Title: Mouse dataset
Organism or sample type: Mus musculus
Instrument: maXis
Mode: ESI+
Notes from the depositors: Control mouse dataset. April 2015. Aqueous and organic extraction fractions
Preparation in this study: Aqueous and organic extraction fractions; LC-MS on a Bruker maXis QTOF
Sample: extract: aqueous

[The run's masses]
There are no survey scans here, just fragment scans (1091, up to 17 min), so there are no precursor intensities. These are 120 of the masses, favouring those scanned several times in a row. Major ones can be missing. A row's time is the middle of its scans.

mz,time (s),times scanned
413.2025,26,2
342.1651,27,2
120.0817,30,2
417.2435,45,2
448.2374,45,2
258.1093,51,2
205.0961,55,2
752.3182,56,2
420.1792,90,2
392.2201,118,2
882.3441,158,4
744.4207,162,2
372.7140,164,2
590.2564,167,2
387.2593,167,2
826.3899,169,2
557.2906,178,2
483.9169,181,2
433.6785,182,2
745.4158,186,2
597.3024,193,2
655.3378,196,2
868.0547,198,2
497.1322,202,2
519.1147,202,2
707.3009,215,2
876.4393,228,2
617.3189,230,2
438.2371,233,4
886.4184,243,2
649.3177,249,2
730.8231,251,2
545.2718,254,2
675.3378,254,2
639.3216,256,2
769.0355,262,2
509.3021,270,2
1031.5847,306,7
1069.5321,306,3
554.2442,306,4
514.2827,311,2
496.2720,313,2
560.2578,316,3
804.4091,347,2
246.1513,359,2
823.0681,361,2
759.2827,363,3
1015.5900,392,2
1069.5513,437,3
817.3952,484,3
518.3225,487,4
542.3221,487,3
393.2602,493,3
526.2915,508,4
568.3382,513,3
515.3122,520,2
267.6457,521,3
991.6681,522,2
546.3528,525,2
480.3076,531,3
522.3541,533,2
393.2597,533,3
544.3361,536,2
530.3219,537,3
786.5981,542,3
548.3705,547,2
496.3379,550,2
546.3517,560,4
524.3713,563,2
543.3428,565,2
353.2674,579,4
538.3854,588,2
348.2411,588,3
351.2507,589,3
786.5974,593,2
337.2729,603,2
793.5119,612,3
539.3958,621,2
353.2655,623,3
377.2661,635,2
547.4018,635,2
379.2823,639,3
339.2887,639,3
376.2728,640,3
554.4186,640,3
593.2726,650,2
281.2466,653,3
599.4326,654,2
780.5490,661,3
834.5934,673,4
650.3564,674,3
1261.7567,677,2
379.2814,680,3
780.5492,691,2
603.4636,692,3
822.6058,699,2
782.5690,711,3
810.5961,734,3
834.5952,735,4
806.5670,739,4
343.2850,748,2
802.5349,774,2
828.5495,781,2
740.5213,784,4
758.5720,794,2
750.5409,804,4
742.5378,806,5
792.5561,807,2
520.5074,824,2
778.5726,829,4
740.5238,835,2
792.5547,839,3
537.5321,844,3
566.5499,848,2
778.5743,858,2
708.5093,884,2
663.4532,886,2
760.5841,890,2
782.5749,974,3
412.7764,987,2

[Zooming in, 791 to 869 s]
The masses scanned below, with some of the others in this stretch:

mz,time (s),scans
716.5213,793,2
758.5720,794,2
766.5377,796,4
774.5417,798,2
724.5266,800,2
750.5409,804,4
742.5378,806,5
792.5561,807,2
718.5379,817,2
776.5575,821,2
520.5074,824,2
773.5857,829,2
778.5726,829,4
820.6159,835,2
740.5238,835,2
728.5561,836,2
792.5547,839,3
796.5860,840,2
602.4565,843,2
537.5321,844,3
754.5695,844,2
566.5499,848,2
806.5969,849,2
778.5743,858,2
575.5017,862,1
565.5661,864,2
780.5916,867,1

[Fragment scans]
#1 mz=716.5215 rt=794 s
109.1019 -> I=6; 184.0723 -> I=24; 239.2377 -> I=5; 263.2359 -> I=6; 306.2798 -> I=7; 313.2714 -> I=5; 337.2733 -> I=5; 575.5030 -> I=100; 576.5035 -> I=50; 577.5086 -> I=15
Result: Assigned ions: 575.5030 C37H67O4+, 306.2798 C20H36NO+, 184.0723 C5H15NO4P+. Composition C39H75NO8P+; not identified further. (p = 1.00) Class: Glycerophospholipids.

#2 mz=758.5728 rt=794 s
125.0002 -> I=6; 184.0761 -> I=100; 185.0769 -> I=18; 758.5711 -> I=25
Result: Fragment formulas: 184.0761 C12H10NO+, 125.0002 C2H6O4P+. [M+H]+ of PC 34:2, C42H80NO8P. (p = 0.97)

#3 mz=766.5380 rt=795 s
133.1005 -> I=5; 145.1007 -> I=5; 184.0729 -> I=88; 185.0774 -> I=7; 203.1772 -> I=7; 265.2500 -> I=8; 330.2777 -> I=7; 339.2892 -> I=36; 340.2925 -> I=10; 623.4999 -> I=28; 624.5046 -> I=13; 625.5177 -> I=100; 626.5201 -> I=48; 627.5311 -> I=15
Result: Fragment formulas: 339.2892 C21H39O3+, 184.0729 C5H15NO4P+. Composition C43H77NO8P+; not identified further. (p = 0.99)

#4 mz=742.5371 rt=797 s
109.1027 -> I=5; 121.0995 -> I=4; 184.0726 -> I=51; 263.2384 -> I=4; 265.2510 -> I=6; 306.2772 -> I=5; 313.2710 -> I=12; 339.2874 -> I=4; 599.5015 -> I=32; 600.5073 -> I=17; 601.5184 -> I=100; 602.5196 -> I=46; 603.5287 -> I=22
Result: Peaks explained: 601.5184 C39H69O4+, 600.5073 C35H71NO4P+, 599.5015 C39H67O4+, 184.0726 C5H15NO4P+. Composition C41H77NO8P+; not identified further. (p = 0.99) Class: Glycerophospholipids.

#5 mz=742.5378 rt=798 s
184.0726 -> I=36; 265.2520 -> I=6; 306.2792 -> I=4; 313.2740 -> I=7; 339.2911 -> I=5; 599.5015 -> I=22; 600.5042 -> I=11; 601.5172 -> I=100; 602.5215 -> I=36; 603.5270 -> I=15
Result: Fragment formulas: 601.5172 C39H69O4+, 599.5015 C39H67O4+, 313.2740 C19H37O3+, 306.2792 C20H36NO+, 265.2520 C18H33O+, 184.0726 C5H15NO4P+. Composition C41H77NO8P+; not identified further. (p = 0.99) Class: Glycerophospholipids.

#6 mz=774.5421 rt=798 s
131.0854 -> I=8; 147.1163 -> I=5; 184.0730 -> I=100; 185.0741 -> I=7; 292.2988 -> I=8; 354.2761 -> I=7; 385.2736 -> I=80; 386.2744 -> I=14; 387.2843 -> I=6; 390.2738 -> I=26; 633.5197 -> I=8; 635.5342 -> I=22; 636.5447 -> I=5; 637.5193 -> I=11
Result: Assigned product ions: 385.2736 C25H37O3+, 184.0730 C5H15NO4P+. Composition C45H77NO7P+; not identified further. (p = 0.99) Class: Glycerophospholipids.

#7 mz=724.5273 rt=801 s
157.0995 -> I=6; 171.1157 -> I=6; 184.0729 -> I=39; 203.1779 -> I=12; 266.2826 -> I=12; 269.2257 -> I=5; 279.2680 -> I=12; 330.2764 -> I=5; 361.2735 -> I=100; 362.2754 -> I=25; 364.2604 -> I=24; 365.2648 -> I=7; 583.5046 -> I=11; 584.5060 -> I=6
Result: Fragment formulas: 361.2735 C23H37O3+, 279.2680 C19H35O+, 184.0729 C5H15NO4P+. Composition C41H75NO7P+; not identified further. (p = 1.00) Class: Glycerophospholipids.

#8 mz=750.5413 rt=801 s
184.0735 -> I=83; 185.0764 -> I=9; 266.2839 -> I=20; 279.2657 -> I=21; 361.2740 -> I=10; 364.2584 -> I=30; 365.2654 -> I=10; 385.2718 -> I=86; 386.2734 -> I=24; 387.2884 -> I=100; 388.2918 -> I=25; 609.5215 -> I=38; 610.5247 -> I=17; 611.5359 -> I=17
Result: Assigned ions: 387.2884 C25H39O3+, 364.2584 C18H39NO4P+, 184.0735 C5H15NO4P+. Composition C43H77NO7P+; not identified further. (p = 0.99) Class: Glycerophospholipids.

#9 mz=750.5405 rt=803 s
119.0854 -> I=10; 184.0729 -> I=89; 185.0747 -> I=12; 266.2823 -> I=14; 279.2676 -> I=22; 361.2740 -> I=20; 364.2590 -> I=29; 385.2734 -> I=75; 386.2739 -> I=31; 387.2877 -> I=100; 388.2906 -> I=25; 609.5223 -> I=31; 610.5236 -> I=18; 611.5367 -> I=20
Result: Fragments: 611.5367 C41H71O3+, 387.2877 C25H39O3+, 385.2734 C25H37O3+, 364.2590 C18H39NO4P+, 279.2676 C19H35O+, 184.0729 C5H15NO4P+. Composition C43H77NO7P+; not identified further. (p = 0.99) Class: Glycerophospholipids.

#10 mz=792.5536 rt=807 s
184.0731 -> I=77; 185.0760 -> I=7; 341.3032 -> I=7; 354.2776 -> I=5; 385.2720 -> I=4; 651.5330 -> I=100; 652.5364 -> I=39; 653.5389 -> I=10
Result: Assigned product ions: 341.3032 C21H41O3+, 184.0731 C5H15NO4P+. Composition C45H79NO8P+; not identified further. (p = 1.00) Class: Glycerophospholipids.

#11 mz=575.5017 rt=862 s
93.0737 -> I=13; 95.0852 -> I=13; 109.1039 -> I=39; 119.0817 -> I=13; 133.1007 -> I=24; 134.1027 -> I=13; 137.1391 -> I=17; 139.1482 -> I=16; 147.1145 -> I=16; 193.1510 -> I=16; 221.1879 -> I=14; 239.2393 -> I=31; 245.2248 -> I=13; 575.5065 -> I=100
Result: Low-mass fragments fit 139.1482 C10H19+, 133.1007 C10H13+, 95.0852 C7H11+.

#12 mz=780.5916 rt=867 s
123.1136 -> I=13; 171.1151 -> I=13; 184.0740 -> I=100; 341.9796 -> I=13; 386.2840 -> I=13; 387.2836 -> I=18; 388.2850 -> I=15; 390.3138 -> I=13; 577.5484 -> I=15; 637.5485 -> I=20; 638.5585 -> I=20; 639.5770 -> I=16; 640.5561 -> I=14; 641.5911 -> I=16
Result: Ion formula probably C45H83NO7P+. This scan alone may not settle the call. (p = 0.74)

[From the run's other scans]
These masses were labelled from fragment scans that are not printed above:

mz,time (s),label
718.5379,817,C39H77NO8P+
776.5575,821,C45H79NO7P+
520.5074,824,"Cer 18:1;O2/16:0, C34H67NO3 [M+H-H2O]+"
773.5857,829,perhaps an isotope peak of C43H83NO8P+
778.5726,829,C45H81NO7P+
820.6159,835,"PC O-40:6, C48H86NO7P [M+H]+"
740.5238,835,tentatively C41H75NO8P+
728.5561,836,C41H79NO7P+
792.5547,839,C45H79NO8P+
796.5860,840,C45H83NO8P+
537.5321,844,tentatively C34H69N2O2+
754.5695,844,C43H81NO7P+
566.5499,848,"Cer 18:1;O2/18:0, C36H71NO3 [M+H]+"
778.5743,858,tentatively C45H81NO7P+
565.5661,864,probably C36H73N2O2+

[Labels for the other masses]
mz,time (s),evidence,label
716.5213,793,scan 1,C39H75NO8P+
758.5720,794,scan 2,"PC 34:2, C42H80NO8P [M+H]+"
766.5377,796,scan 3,C43H77NO8P+
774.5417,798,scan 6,C45H77NO7P+
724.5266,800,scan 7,C41H75NO7P+
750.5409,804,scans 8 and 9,C43H77NO7P+
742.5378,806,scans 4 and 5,C41H77NO8P+
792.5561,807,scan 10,C45H79NO8P+
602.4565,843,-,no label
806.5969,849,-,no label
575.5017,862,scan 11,no label
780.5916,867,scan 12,tentatively C45H83NO7P+